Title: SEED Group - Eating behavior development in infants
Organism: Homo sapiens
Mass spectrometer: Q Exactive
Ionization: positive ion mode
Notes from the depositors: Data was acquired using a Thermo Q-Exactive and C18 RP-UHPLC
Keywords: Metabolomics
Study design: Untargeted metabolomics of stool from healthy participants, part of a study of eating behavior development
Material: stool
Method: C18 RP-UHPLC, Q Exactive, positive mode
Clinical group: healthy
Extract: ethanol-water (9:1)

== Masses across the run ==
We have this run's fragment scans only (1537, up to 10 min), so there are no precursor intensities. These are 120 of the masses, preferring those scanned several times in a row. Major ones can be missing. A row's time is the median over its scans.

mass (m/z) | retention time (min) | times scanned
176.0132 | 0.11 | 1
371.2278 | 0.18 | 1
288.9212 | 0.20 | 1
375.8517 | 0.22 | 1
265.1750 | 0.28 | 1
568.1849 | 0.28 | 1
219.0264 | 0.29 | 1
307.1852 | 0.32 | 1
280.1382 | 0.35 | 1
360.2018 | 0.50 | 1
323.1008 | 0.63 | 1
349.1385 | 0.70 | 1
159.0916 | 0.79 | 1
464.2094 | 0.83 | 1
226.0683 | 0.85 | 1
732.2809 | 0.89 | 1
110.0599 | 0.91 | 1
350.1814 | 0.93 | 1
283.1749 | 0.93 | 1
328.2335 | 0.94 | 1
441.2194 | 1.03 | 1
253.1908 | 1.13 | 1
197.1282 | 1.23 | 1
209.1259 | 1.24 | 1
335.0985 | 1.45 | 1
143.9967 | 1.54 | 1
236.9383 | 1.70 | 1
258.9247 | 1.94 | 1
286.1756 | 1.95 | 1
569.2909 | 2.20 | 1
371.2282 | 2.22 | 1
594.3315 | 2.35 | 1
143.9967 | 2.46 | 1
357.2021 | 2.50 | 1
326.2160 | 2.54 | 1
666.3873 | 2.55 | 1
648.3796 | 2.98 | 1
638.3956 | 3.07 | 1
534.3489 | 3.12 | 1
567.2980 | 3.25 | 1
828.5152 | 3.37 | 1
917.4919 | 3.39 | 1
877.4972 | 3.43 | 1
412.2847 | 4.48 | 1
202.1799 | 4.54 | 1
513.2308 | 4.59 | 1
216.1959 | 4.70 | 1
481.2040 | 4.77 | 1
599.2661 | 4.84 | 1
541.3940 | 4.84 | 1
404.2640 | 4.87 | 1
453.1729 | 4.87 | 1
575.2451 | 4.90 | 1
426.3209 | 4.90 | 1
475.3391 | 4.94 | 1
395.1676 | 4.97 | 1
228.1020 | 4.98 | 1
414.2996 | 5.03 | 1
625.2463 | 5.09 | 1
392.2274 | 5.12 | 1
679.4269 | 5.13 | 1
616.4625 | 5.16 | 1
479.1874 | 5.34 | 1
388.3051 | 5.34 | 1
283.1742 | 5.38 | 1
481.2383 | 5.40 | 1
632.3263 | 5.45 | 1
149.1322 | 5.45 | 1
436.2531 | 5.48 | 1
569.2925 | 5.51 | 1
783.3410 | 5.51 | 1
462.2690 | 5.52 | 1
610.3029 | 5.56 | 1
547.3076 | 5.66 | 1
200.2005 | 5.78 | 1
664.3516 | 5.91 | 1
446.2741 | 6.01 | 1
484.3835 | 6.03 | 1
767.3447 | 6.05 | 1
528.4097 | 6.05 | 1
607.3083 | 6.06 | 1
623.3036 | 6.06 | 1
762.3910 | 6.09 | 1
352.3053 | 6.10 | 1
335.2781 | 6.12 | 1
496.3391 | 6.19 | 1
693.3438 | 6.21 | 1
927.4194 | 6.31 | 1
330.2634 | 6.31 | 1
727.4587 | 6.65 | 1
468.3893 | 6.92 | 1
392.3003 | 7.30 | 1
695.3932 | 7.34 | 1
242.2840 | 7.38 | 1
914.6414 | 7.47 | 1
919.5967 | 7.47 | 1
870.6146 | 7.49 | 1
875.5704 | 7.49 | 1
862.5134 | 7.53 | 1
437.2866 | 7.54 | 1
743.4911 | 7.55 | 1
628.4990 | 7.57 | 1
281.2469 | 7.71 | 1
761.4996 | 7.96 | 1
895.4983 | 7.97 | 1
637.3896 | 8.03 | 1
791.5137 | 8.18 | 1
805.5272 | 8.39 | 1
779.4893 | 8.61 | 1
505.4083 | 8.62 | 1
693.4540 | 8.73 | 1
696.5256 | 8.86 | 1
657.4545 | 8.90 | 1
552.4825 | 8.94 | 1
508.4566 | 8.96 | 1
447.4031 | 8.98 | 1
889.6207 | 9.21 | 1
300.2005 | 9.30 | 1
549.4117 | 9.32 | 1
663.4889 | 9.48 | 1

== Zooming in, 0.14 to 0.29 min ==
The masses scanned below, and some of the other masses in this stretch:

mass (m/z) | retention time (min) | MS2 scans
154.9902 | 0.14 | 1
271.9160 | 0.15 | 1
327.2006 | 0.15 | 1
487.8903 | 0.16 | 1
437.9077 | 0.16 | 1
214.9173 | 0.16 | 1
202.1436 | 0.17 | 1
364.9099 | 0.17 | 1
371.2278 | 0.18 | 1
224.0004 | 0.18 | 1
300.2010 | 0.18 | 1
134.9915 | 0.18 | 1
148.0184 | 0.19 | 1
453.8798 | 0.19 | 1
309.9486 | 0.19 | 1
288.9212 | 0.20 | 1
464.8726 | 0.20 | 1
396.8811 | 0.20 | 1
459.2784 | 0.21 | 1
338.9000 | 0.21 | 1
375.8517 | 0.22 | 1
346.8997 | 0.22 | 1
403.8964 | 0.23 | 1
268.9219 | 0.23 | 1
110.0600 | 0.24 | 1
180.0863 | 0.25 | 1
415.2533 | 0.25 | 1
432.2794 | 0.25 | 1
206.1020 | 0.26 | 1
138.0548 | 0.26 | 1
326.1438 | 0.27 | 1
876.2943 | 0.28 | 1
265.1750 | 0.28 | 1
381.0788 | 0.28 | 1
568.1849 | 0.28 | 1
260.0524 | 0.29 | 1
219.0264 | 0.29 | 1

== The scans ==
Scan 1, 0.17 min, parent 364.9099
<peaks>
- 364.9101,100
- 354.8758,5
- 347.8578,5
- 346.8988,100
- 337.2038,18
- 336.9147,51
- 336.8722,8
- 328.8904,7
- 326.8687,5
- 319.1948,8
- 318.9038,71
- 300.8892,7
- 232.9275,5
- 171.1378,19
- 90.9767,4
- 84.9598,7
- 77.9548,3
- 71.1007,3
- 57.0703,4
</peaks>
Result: Reads as inorganic or metal-containing ion.

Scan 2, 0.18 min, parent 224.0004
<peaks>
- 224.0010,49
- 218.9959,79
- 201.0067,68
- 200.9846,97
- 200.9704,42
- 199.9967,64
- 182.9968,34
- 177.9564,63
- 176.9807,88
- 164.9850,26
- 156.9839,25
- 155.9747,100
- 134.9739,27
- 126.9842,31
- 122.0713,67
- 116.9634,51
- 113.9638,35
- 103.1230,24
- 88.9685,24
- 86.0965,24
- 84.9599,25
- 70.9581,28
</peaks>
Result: Reads as inorganic or metal-containing ion.

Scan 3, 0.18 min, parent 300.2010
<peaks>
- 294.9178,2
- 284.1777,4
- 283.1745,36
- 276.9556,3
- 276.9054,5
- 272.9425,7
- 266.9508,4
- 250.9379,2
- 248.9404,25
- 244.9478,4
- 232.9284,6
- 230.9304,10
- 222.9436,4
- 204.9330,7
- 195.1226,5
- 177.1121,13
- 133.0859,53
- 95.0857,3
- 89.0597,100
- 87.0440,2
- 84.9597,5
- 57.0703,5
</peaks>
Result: [M+NH4]+ of C12H26O7, probably Hexaethylene glycol, OCCOCCOCCOCCOCCOCCO.
Candidates for C12H26O7 [M+NH4]+, with the chance of each:
- Hexaethylene glycol, OCCOCCOCCOCCOCCOCCO: 0.90
- something else: 0.10
Peak formulas, by exact mass:
- 283.1745: C12H27O7+ loss of NH3
- 195.1226: C8H19O5+ (piece *OCCOCCOCCOCCO)
- 89.0597: C4H9O2+ (piece *CCOCCO)
- 57.0703: C4H9+

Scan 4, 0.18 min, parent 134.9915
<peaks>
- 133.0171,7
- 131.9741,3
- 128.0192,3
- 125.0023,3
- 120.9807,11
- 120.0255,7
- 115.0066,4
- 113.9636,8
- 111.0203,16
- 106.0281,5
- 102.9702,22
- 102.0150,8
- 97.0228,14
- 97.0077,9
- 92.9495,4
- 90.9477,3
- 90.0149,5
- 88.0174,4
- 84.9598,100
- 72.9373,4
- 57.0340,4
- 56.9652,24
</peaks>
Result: Reads as inorganic or metal-containing ion. A better scan would help confirm this.

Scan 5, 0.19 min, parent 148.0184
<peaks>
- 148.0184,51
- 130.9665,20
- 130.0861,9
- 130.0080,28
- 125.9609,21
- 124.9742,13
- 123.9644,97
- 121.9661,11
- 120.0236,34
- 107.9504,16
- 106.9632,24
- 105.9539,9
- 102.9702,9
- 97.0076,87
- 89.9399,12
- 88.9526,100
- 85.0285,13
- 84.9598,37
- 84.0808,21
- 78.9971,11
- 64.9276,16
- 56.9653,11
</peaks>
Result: Losses from the precursor: H2O to 130.0080, CO to 120.0236. By mass alone: 85.0285 C4H5O2+.

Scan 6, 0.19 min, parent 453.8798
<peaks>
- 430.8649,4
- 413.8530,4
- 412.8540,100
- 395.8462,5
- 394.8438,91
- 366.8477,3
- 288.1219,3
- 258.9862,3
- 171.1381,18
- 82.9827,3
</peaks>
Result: Reads as inorganic or metal-containing ion.

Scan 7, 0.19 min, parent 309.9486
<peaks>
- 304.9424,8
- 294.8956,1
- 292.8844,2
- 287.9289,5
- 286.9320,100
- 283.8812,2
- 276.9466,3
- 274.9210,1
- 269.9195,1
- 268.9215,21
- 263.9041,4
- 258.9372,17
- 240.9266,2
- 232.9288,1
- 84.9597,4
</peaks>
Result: Reads as inorganic or metal-containing ion.

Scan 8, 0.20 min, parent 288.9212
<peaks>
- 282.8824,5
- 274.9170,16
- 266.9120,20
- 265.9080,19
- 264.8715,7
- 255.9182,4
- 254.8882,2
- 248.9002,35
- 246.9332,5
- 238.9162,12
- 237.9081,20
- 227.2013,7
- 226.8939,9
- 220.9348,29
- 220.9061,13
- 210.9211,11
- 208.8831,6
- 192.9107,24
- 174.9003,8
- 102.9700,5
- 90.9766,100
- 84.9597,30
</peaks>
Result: Reads as inorganic or metal-containing ion.

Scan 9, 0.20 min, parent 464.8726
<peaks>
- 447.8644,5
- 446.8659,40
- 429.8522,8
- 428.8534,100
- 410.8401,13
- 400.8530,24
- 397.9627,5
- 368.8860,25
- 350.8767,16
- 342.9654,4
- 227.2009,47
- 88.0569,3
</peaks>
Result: Reads as inorganic or metal-containing ion.

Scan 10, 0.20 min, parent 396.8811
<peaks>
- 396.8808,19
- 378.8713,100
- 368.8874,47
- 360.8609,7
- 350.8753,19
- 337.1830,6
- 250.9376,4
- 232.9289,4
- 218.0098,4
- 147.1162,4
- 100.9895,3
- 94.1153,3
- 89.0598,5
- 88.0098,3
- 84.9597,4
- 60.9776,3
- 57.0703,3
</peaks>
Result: Reads as inorganic or metal-containing ion.

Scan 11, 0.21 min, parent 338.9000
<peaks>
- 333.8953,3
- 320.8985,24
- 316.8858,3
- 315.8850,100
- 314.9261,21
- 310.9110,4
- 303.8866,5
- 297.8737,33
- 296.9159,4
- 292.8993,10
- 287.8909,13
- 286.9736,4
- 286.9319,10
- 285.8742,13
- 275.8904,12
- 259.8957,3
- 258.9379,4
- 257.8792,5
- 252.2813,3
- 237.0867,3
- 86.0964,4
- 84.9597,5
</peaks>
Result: Reads as inorganic or metal-containing ion.

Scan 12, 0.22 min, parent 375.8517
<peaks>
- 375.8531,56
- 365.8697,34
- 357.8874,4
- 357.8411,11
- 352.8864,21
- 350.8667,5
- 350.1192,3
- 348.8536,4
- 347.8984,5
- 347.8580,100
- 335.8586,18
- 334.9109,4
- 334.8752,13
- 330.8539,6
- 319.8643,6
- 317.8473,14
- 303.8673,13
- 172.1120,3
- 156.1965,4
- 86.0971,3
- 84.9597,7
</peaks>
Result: Reads as inorganic or metal-containing ion.

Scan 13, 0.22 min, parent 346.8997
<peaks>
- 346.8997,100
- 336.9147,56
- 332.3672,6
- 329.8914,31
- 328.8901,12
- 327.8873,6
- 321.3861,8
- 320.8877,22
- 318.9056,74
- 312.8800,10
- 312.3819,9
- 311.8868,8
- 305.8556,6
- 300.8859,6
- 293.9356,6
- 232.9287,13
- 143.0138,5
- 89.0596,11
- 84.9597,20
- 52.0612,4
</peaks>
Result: Reads as inorganic or metal-containing ion.

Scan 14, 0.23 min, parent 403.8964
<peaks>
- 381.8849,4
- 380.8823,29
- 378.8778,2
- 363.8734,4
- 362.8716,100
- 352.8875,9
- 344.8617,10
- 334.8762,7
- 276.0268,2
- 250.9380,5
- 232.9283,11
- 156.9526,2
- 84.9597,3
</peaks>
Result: Reads as inorganic or metal-containing ion.

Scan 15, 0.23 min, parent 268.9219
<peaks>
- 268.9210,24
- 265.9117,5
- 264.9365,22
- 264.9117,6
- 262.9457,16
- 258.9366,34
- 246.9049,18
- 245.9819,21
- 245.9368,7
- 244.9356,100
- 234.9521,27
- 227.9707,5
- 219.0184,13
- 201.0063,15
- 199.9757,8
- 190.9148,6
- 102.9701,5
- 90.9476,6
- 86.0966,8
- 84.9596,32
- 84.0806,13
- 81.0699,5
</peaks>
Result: Reads as inorganic or metal-containing ion.

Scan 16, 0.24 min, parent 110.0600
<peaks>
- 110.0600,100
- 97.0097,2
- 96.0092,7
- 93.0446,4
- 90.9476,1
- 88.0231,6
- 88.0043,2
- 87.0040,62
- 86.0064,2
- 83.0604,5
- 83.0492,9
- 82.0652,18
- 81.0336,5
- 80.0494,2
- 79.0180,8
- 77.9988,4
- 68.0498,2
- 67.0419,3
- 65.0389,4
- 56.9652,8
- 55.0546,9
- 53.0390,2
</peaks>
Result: Tentative composition C6H8NO+. A better scan would help confirm this.

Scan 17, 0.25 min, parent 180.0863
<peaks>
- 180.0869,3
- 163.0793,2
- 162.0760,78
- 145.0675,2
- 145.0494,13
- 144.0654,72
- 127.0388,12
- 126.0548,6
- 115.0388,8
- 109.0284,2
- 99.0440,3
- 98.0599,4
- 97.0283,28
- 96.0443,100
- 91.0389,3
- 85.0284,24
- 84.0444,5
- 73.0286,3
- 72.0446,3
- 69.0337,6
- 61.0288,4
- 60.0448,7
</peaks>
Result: Formula C6H13NO5, ion [M+H]+. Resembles Glucosamine (NC1C(O)OC(CO)C(O)C1O) but not peak for peak; possibly an isomer. Could also be 2-amino-3,4,5,6-tetrahydroxyhexanal (NC(C=O)C(O)C(O)C(O)CO). Compound class: Organooxygen compounds.
Peak formulas, by exact mass:
- 180.0869: precursor
- 162.0760: C6H12NO4+ loss of H2O
- 145.0494: C6H9O4+ loss of H2O + NH3
- 144.0654: C6H10NO3+ loss of 2 H2O
- 127.0388: C6H7O3+ loss of 2 H2O + NH3
- 126.0548: C6H8NO2+ loss of 3 H2O
- 115.0388: C5H7O3+
- 109.0284: C6H5O2+
- 99.0440: C5H7O2+
- 98.0599: C5H8NO+
- 97.0283: C5H5O2+
- 96.0443: C5H6NO+
- 85.0284: C4H5O2+
- 84.0444: C4H6NO+
- 73.0286: C3H5O2+ loss of C3H9NO3
- 72.0446: C3H6NO+ loss of C3H8O4
- 69.0337: C4H5O+
- 61.0288: C2H5O2+ loss of C4H9NO3
- 60.0448: C2H6NO+ loss of C4H8O4

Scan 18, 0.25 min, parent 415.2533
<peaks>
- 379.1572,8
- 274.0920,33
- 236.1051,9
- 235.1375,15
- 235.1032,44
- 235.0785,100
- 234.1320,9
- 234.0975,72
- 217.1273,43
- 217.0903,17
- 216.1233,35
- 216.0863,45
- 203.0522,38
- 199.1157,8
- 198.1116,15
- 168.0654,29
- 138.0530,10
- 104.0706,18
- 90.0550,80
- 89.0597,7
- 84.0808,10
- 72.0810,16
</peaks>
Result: Ion formula C18H39O10+; adduct and structure open. A better scan would help confirm this. Some main peaks are unassigned, so the spectrum may be mixed.

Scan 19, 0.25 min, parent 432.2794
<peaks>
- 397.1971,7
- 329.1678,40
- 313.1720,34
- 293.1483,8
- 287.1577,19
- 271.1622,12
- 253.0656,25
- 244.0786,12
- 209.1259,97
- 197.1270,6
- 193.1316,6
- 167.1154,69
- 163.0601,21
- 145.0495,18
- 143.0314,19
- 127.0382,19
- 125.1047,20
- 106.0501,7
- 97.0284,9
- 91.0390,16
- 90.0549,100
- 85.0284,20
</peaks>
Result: Tentative composition C18H42NO10+. A better scan would help confirm this.
Peak formulas, by exact mass:
- 163.0601: C6H11O5+
- 145.0495: C6H9O4+
- 127.0382: C6H7O3+
- 97.0284: C5H5O2+
- 91.0390: C3H7O3+
- 85.0284: C4H5O2+

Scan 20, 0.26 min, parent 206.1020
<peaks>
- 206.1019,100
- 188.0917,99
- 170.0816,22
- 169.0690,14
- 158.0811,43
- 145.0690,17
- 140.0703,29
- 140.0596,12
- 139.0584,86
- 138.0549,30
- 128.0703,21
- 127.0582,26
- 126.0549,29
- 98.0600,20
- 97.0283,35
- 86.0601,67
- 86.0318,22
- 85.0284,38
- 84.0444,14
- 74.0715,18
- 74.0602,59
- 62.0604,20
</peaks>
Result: Ion formula C8H16NO5+; adduct and structure open.
Peak formulas, by exact mass:
- 206.1019: precursor
- 188.0917: C8H14NO4+ loss of H2O
- 170.0816: C8H12NO3+ loss of 2 H2O
- 158.0811: C7H12NO3+ loss of CH4O2
- 140.0703: C7H10NO2+
- 138.0549: C7H8NO2+
- 128.0703: C6H10NO2+ loss of C2H6O3
- 126.0549: C6H8NO2+
- 98.0600: C5H8NO+ loss of C3H8O4
- 97.0283: C5H5O2+
- 86.0601: C4H8NO+ loss of C4H8O4
- 85.0284: C4H5O2+ loss of C4H11NO3
- 84.0444: C4H6NO+ loss of C4H10O4
- 74.0602: C3H8NO+ loss of C5H8O4
- 62.0604: C2H8NO+ loss of C6H8O4

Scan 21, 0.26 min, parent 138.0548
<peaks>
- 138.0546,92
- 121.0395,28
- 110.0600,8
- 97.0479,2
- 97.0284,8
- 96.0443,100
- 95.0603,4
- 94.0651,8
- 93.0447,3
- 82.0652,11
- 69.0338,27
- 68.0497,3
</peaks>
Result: Ion formula C7H8NO2+; adduct and structure open.
Peak formulas, by exact mass:
- 138.0546: precursor
- 110.0600: C6H8NO+ loss of CO
- 97.0284: C5H5O2+ loss of C2H3N
- 96.0443: C5H6NO+ loss of C2H2O
- 94.0651: C6H8N+ loss of CO2
- 82.0652: C5H8N+ loss of C2O2
- 69.0338: C4H5O+ loss of C3H3NO

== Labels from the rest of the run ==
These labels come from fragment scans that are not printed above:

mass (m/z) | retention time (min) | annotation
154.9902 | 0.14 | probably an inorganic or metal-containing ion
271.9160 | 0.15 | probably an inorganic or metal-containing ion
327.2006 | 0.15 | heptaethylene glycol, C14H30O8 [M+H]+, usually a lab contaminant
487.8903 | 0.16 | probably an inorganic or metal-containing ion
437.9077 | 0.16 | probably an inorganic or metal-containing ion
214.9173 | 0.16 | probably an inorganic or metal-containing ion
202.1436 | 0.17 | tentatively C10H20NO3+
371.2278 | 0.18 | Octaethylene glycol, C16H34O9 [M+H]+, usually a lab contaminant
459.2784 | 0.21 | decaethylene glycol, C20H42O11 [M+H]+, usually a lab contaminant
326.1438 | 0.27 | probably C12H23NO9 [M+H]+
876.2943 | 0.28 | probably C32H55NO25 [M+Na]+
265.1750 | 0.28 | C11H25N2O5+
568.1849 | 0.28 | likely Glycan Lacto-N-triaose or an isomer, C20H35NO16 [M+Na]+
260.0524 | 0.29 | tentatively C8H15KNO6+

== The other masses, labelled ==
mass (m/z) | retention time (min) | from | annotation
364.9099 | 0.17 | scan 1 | probably an inorganic or metal-containing ion
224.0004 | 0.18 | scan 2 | probably an inorganic or metal-containing ion
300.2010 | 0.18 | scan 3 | likely Hexaethylene glycol, C12H26O7 [M+NH4]+, usually a lab contaminant
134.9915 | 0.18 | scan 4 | probably an inorganic or metal-containing ion
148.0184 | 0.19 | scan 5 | unknown
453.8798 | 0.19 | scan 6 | probably an inorganic or metal-containing ion
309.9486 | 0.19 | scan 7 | probably an inorganic or metal-containing ion
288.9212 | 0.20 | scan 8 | probably an inorganic or metal-containing ion
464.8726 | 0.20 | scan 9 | probably an inorganic or metal-containing ion
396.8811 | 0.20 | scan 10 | probably an inorganic or metal-containing ion
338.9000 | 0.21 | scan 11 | probably an inorganic or metal-containing ion
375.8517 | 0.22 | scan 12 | probably an inorganic or metal-containing ion
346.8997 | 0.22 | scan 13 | probably an inorganic or metal-containing ion
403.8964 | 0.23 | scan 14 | probably an inorganic or metal-containing ion
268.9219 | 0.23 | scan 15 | probably an inorganic or metal-containing ion
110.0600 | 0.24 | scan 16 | tentatively C6H8NO+
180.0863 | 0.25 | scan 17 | tentatively Glucosamine or an isomer, C6H13NO5 [M+H]+
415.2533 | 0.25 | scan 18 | probably C18H39O10+ (the spectrum may be mixed)
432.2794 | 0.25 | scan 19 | tentatively C18H42NO10+
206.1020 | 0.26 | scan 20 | C8H16NO5+
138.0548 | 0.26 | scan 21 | C7H8NO2+
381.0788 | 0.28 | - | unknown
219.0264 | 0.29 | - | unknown